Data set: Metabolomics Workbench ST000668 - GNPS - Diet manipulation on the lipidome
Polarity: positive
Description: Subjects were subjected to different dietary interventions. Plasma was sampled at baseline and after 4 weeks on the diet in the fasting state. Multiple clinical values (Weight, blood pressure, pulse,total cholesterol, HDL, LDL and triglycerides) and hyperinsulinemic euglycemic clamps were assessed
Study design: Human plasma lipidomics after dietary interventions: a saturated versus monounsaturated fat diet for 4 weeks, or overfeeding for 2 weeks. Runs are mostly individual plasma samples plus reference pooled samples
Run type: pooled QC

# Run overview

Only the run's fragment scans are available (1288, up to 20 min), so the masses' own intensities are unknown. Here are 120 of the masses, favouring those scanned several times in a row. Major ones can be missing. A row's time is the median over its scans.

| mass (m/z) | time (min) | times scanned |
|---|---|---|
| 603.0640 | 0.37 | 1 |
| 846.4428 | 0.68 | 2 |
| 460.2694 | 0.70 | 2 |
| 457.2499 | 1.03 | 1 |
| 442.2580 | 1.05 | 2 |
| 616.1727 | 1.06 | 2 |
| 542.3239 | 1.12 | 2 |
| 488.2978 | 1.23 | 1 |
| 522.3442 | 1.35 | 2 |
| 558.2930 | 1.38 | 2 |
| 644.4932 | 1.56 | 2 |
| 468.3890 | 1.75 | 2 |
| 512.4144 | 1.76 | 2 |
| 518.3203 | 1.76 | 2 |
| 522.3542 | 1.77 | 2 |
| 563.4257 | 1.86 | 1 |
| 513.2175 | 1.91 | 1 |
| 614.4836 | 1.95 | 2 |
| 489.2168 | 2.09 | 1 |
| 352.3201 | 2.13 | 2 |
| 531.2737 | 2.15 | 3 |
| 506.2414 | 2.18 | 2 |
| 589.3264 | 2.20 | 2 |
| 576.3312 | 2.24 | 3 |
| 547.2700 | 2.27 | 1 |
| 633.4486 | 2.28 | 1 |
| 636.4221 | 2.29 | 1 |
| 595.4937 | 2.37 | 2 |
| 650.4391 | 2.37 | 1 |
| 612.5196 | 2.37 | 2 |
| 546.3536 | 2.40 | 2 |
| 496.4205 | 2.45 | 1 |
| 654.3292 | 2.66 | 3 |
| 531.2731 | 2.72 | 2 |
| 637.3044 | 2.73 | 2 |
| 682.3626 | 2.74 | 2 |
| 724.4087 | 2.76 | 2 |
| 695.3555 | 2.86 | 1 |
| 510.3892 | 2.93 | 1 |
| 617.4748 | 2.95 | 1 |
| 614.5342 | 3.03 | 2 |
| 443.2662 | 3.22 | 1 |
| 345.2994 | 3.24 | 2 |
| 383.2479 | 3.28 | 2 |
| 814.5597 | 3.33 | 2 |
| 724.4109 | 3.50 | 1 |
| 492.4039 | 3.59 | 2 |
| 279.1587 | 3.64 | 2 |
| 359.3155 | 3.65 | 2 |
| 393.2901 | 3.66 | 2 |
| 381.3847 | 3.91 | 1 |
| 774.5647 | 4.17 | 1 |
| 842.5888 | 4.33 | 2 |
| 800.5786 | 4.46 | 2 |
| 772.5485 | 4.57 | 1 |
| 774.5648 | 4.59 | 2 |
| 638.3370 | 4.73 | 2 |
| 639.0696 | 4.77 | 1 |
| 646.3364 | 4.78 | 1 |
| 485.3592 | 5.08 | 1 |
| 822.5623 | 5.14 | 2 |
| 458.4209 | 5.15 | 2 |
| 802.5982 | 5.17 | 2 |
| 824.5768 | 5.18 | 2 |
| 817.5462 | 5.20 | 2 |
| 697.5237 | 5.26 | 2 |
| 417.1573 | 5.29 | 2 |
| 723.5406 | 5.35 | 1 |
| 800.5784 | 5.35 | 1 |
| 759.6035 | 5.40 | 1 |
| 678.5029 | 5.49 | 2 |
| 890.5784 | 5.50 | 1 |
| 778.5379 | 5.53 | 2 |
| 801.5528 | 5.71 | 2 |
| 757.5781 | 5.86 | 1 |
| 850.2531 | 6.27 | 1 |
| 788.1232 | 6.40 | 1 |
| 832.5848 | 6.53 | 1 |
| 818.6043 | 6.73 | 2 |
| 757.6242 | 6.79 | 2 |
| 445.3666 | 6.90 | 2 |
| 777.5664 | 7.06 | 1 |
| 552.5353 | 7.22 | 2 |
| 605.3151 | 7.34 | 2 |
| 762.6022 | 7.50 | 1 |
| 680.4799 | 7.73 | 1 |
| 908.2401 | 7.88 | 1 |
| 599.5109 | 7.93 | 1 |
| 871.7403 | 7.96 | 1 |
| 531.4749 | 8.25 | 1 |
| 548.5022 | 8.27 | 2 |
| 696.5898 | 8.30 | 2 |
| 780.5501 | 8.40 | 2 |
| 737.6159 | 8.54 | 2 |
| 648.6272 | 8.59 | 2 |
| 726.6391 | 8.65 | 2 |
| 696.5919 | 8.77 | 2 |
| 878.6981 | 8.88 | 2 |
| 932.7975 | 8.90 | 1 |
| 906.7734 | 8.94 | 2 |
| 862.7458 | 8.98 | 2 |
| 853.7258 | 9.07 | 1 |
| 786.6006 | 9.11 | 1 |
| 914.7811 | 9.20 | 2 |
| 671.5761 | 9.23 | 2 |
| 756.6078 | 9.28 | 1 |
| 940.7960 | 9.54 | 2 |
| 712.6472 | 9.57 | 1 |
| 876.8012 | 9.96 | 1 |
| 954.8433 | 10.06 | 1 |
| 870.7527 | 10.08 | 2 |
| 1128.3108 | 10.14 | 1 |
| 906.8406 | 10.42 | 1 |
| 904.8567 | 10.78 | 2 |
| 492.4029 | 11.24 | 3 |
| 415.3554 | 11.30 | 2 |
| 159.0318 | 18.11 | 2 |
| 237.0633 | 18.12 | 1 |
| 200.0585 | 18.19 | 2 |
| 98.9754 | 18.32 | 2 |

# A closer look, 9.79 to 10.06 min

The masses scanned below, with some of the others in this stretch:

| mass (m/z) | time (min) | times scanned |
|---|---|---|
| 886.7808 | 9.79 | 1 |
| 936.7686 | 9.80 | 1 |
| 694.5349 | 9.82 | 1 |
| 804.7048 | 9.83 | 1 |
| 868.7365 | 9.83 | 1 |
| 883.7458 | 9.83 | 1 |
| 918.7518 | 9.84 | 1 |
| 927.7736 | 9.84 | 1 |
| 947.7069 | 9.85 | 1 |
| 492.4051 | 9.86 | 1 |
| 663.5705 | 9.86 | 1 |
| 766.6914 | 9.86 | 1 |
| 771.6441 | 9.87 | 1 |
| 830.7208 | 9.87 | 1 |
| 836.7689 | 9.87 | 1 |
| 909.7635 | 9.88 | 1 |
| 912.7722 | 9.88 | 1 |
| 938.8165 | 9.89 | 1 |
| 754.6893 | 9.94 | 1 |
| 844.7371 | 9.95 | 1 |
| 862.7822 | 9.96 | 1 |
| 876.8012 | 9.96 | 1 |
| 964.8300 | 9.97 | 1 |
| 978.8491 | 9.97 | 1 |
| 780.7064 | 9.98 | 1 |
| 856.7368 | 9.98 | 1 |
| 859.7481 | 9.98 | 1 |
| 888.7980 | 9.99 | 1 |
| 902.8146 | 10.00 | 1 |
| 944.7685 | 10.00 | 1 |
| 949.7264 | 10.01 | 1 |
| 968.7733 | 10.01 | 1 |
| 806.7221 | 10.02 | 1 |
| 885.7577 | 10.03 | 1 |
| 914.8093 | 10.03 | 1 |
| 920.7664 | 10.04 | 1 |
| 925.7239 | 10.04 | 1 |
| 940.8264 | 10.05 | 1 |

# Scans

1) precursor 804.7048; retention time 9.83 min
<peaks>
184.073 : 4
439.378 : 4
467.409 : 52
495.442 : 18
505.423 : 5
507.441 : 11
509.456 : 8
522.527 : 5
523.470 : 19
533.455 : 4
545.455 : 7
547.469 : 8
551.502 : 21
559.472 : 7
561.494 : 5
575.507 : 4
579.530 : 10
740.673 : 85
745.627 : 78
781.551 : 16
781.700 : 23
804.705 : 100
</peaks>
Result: Best ion formula, uncertain: C50H94NO6+. Confidence 0.84.
Peak assignments: m/z 439.378 C27H51O4+ | m/z 467.409 C29H55O4+ | m/z 495.442 C31H59O4+ | m/z 505.423 C32H57O4+ | m/z 507.441 C32H59O4+ | m/z 509.456 C32H61O4+ | m/z 522.527 C34H68NO2+ | m/z 523.470 C33H63O4+ | m/z 533.455 C34H61O4+ | m/z 545.455 C35H61O4+ | m/z 547.469 C35H63O4+ | m/z 551.502 C35H67O4+ | m/z 559.472 C36H63O4+ | m/z 579.530 C37H71O4+ | m/z 740.673 C45H90NO6+ loss of C5H4 | m/z 804.705 precursor

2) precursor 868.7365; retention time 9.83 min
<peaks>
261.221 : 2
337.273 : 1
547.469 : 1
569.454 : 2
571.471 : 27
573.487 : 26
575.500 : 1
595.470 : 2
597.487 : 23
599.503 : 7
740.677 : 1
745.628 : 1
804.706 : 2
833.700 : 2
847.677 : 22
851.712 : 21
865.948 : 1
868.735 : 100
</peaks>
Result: Level 3: TG 52:6 | C55H94O6 | [M+NH4]+.
Peak assignments: m/z 261.221 C18H29O+ | m/z 569.454 C37H61O4+ | m/z 571.471 C37H63O4+ | m/z 573.487 C37H65O4+ | m/z 575.500 C37H67O4+ | m/z 595.470 C39H63O4+ | m/z 597.487 C39H65O4+ | m/z 599.503 C39H67O4+ | m/z 804.706 C50H94NO6+ loss of C5H4 | m/z 833.700 C55H93O5+ loss of H2O + NH3 | m/z 851.712 C55H95O6+ loss of NH3 | m/z 868.735 precursor

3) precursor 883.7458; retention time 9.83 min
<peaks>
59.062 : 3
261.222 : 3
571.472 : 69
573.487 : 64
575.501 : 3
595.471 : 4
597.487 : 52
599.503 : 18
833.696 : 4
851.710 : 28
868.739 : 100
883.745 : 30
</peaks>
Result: Best ion formula, uncertain: C55H99N2O6+. Another ion of the same compound would help confirm this. Confidence 0.81.
Peak assignments: m/z 571.472 C37H63O4+ | m/z 597.487 C39H65O4+ | m/z 599.503 C39H67O4+ | m/z 883.745 precursor

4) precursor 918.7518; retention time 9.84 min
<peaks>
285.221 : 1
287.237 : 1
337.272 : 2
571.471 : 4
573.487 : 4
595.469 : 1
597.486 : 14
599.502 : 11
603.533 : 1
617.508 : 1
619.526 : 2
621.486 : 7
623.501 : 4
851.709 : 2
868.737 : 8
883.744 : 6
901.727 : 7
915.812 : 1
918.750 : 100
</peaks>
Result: Ion formula C59H100NO6+; adduct and structure open. Confidence 1.00. Class: Glycerolipids.
Peak assignments: m/z 285.221 C20H29O+ | m/z 287.237 C20H31O+ | m/z 337.272 C21H37O3+ | m/z 571.471 C37H63O4+ | m/z 573.487 C37H65O4+ | m/z 595.469 C39H63O4+ | m/z 597.486 C39H65O4+ | m/z 599.502 C39H67O4+ | m/z 603.533 C39H71O4+ | m/z 619.526 C39H71O5+ | m/z 621.486 C41H65O4+ | m/z 623.501 C41H67O4+ | m/z 851.709 C55H95O6+ loss of C4H5N | m/z 868.737 C55H98NO6+ loss of C4H2 | m/z 883.744 C59H97NO4+• | m/z 901.727 C59H97O6+ loss of NH3 | m/z 918.750 precursor

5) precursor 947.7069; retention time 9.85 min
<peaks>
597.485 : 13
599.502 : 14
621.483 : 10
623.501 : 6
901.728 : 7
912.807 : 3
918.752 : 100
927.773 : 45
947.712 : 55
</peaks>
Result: Best ion formula, uncertain: C61H96NaO6+. Another ion of the same compound would help confirm this.

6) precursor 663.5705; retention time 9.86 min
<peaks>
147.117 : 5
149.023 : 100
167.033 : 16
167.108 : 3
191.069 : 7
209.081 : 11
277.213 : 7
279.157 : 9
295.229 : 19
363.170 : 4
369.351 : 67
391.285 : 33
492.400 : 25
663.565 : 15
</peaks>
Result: Best ion formula, uncertain: C45H75O3+. The call may need more than this one scan. Confidence 0.65.
Peak assignments: m/z 147.117 C11H15+ | m/z 149.023 C8H5O3+ | m/z 191.069 C11H11O3+ | m/z 369.351 C27H45+ | m/z 663.565 precursor

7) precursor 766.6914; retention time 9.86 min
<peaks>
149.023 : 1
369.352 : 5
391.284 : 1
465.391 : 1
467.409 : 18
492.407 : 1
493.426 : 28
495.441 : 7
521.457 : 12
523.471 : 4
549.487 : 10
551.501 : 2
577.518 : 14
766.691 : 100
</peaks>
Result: [M+NH4]+ of TG 44:1, C47H88O6 (rule-based lipid annotation).
Peak assignments: m/z 369.352 C27H45+ | m/z 391.284 C24H39O4+ | m/z 467.409 C29H55O4+ | m/z 493.426 C31H57O4+ | m/z 495.441 C31H59O4+ | m/z 521.457 C33H61O4+ | m/z 523.471 C33H63O4+ | m/z 549.487 C35H65O4+ | m/z 551.501 C35H67O4+ | m/z 577.518 C37H69O4+ | m/z 766.691 precursor

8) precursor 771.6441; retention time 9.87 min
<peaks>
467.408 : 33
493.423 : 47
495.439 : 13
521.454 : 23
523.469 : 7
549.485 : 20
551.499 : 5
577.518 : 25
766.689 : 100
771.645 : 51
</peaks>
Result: Elutes with scan 7, and together they fit one molecule, C47H88O6, as [M+NH4]+ there and [M+Na]+ here. That would make the ion C47H88NaO6+.

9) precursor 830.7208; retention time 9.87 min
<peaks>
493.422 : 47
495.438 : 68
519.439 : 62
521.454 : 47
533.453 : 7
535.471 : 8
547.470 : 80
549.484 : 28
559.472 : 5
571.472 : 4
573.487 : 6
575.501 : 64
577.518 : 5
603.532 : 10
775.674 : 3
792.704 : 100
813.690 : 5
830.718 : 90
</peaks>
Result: Ion formula C52H96NO6+; adduct and structure open. Confidence 0.97.
Peak assignments: m/z 493.422 C31H57O4+ | m/z 495.438 C31H59O4+ | m/z 519.439 C33H59O4+ | m/z 521.454 C33H61O4+ | m/z 533.453 C34H61O4+ | m/z 535.471 C34H63O4+ | m/z 547.470 C35H63O4+ | m/z 549.484 C35H65O4+ | m/z 559.472 C36H63O4+ | m/z 573.487 C37H65O4+ | m/z 575.501 C37H67O4+ | m/z 577.518 C37H69O4+ | m/z 603.532 C39H71O4+ | m/z 792.704 C49H94NO6+ loss of C3H2 | m/z 813.690 C52H93O6+ loss of NH3 | m/z 830.718 precursor

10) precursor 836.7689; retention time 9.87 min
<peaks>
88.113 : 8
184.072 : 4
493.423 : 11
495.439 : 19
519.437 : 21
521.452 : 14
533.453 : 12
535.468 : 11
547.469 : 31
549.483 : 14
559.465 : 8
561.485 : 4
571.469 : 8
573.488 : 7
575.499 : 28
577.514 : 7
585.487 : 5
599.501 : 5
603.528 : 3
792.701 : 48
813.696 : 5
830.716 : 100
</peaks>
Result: Best ion formula, uncertain: C52H102NO6+. Some main peaks are unassigned, so the spectrum may be mixed.

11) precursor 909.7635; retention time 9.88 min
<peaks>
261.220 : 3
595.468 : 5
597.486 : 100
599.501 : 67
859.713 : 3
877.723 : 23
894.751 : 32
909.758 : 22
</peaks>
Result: Ion formula C57H101N2O6+; adduct and structure open. Another ion of the same compound would help confirm this. Confidence 0.91.

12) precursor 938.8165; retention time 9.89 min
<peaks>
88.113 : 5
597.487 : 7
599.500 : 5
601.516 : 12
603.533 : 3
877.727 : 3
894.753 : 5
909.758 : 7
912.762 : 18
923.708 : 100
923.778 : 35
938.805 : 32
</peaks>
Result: Best ion formula, uncertain: C60H108NO6+. Some main peaks are unassigned, so the spectrum may be mixed.

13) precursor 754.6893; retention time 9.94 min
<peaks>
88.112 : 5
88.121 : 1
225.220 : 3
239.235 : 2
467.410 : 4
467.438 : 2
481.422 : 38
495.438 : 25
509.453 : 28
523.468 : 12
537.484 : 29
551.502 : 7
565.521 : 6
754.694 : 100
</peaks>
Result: Ion formula C46H92NO6+; adduct and structure open. Confidence 1.00.
Peak assignments: m/z 225.220 C15H29O+ | m/z 239.235 C16H31O+ | m/z 467.410 C29H55O4+ | m/z 481.422 C30H57O4+ | m/z 495.438 C31H59O4+ | m/z 509.453 C32H61O4+ | m/z 537.484 C34H65O4+ | m/z 551.502 C35H67O4+ | m/z 565.521 C36H69O4+ | m/z 754.694 precursor

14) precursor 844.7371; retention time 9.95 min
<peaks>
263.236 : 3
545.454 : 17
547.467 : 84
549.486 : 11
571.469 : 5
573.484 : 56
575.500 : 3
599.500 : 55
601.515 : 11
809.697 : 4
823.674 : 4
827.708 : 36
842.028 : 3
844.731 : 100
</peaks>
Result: [M+NH4]+ of TG 50:4, C53H94O6 (rule-based lipid annotation). Only the total of carbons and double bonds is known.
Peak assignments: m/z 263.236 C18H31O+ | m/z 545.454 C35H61O4+ | m/z 549.486 C35H65O4+ | m/z 571.469 C37H63O4+ | m/z 573.484 C37H65O4+ | m/z 599.500 C39H67O4+ | m/z 601.515 C39H69O4+ | m/z 809.697 C53H93O5+ loss of H2O + NH3 | m/z 827.708 C53H95O6+ loss of NH3 | m/z 844.731 precursor

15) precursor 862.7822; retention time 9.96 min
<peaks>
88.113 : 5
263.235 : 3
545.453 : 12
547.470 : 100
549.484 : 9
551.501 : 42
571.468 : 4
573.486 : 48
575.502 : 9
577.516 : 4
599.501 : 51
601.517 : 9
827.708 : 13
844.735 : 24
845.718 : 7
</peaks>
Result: Best ion formula, uncertain: C54H104NO6+. This scan alone may not settle the call.

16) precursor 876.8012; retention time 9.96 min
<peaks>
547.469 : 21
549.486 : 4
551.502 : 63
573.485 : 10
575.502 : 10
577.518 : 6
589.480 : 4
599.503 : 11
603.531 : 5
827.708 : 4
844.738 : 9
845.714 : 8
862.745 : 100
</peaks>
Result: Best ion formula, uncertain: C55H106NO6+.

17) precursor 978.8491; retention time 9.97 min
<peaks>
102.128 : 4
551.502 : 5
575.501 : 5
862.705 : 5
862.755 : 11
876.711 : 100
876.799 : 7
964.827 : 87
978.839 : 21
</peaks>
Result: Best ion formula, uncertain: C63H112NO6+.

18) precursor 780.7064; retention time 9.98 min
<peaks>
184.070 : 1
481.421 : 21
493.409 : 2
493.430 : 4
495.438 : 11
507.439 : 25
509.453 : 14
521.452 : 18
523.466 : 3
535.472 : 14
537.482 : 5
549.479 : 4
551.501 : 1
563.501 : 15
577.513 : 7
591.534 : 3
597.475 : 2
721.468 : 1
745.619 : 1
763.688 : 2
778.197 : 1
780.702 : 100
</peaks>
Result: Level 3: TG 45:1 | C48H90O6 | [M+NH4]+.
Peak assignments: m/z 495.438 C31H59O4+ | m/z 507.439 C32H59O4+ | m/z 509.453 C32H61O4+ | m/z 535.472 C34H63O4+ | m/z 563.501 C36H67O4+ | m/z 591.534 C38H71O4+ | m/z 780.702 precursor

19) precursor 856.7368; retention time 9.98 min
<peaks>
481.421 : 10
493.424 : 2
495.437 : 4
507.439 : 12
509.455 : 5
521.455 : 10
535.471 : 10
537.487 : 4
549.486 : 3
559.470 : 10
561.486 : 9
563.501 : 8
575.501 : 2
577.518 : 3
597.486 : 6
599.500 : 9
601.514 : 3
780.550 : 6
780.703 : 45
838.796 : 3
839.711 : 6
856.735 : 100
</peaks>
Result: Ion formula C54H98NO6+; adduct and structure open. Confidence 0.96.
Peak assignments: m/z 493.424 C31H57O4+ | m/z 495.437 C31H59O4+ | m/z 507.439 C32H59O4+ | m/z 509.455 C32H61O4+ | m/z 521.455 C33H61O4+ | m/z 535.471 C34H63O4+ | m/z 537.487 C34H65O4+ | m/z 549.486 C35H65O4+ | m/z 559.470 C36H63O4+ | m/z 561.486 C36H65O4+ | m/z 563.501 C36H67O4+ | m/z 575.501 C37H67O4+ | m/z 577.518 C37H69O4+ | m/z 597.486 C39H65O4+ | m/z 599.500 C39H67O4+ | m/z 601.514 C39H69O4+ | m/z 780.703 C48H94NO6+ loss of C6H4 | m/z 839.711 C54H95O6+ loss of NH3 | m/z 856.735 precursor

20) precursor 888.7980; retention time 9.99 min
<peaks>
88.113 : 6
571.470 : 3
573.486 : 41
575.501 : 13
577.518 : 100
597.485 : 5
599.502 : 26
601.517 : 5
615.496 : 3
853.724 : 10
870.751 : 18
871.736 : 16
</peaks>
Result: Likely formula C56H102O6 ([M+NH4]+, ion C56H106NO6+). Confidence 0.86.
Peak assignments: m/z 573.486 C37H65O4+ | m/z 575.501 C37H67O4+ | m/z 577.518 C37H69O4+ | m/z 601.517 C39H69O4+

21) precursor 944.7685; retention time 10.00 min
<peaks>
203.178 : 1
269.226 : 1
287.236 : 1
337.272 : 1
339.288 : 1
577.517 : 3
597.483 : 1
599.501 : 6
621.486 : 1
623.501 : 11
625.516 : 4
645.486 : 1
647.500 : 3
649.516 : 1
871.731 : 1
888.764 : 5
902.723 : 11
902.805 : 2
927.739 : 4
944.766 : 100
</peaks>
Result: Ion formula C61H102NO6+; adduct and structure open. Confidence 1.00.
Peak assignments: m/z 203.178 C15H23+ | m/z 269.226 C20H29+ | m/z 287.236 C20H31O+ | m/z 337.272 C21H37O3+ | m/z 339.288 C21H39O3+ | m/z 577.517 C37H69O4+ | m/z 597.483 C39H65O4+ | m/z 599.501 C39H67O4+ | m/z 621.486 C41H65O4+ | m/z 623.501 C41H67O4+ | m/z 625.516 C41H69O4+ | m/z 645.486 C43H65O4+ | m/z 647.500 C43H67O4+ | m/z 649.516 C43H69O4+ | m/z 902.723 C58H96NO6+ loss of C3H6 | m/z 927.739 C61H99O6+ loss of NH3 | m/z 944.766 precursor

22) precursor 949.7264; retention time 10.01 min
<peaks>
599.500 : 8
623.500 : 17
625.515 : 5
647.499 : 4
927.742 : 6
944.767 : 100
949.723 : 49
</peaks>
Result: Ion formula C61H98NaO6+; adduct and structure open. Another ion of the same compound would help confirm this. Some main peaks are unassigned, so the spectrum may be mixed.

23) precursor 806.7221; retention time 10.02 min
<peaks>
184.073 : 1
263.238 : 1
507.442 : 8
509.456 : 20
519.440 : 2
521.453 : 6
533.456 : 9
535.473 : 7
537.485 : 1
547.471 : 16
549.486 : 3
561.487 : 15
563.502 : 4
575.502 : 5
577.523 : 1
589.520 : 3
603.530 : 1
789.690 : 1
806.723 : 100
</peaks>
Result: Level 3: TG 47:2 | C50H92O6 | [M+NH4]+. Sum composition; the individual chains are not resolved.
Peak assignments: m/z 507.442 C32H59O4+ | m/z 509.456 C32H61O4+ | m/z 519.440 C33H59O4+ | m/z 521.453 C33H61O4+ | m/z 533.456 C34H61O4+ | m/z 535.473 C34H63O4+ | m/z 537.485 C34H65O4+ | m/z 547.471 C35H63O4+ | m/z 549.486 C35H65O4+ | m/z 561.487 C36H65O4+ | m/z 563.502 C36H67O4+ | m/z 575.502 C37H67O4+ | m/z 589.520 C38H69O4+ | m/z 603.530 C39H71O4+ | m/z 789.690 C50H93O6+ loss of NH3 | m/z 806.723 precursor

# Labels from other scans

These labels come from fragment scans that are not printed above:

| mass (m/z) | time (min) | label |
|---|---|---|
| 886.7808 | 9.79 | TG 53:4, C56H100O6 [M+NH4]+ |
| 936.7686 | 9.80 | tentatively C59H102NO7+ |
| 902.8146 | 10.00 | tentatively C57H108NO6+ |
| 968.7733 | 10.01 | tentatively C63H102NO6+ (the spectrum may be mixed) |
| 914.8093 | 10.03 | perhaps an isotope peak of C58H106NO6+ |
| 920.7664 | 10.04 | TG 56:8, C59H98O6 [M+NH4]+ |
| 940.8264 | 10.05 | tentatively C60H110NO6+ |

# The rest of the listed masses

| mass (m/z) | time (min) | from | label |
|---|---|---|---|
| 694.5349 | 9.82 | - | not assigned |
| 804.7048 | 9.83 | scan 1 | tentatively C50H94NO6+ |
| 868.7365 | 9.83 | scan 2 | TG 52:6, C55H94O6 [M+NH4]+ |
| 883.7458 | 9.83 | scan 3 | tentatively C55H99N2O6+ |
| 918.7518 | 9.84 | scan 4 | C59H100NO6+ |
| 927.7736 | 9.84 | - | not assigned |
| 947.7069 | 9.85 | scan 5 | tentatively C61H96NaO6+ |
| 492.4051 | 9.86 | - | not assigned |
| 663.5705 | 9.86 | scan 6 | tentatively C45H75O3+ |
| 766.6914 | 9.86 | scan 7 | TG 44:1, C47H88O6 [M+NH4]+ |
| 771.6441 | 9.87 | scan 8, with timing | probably [M+Na]+ of the molecule that gives 766.6914 (TG 44:1) |
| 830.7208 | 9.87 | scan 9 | C52H96NO6+ |
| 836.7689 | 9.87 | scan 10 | tentatively C52H102NO6+ (the spectrum may be mixed) |
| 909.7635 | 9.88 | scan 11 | probably C57H101N2O6+ |
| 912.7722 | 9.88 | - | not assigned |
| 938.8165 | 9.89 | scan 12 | tentatively C60H108NO6+ (the spectrum may be mixed) |
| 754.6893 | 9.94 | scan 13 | C46H92NO6+ |
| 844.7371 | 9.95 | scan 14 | TG 50:4, C53H94O6 [M+NH4]+ |
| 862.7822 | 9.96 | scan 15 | tentatively C54H104NO6+ |
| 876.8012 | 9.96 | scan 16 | tentatively C55H106NO6+ |
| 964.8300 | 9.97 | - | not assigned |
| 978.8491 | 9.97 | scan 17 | tentatively C63H112NO6+ |
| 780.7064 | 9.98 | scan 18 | TG 45:1, C48H90O6 [M+NH4]+ |
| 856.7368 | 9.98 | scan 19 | C54H98NO6+ |
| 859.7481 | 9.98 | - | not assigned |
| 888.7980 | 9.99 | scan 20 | probably C56H102O6 [M+NH4]+ |
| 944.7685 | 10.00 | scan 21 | C61H102NO6+ |
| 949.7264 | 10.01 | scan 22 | probably C61H98NaO6+ (the spectrum may be mixed) |
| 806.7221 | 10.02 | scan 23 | TG 47:2, C50H92O6 [M+NH4]+ |
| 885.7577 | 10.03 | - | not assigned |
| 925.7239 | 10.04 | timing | probably [M+Na]+ of the molecule that gives 920.7664 (TG 56:8) |

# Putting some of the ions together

- At 9.86 min, 2 masses probably come from one molecule, TG 44:1 (C47H88O6): 766.6914 [M+NH4]+ and 771.6441 [M+Na]+.
- At 10.04 min, 2 masses probably come from one molecule, TG 56:8 (C59H98O6): 920.7664 [M+NH4]+ and 925.7239 [M+Na]+.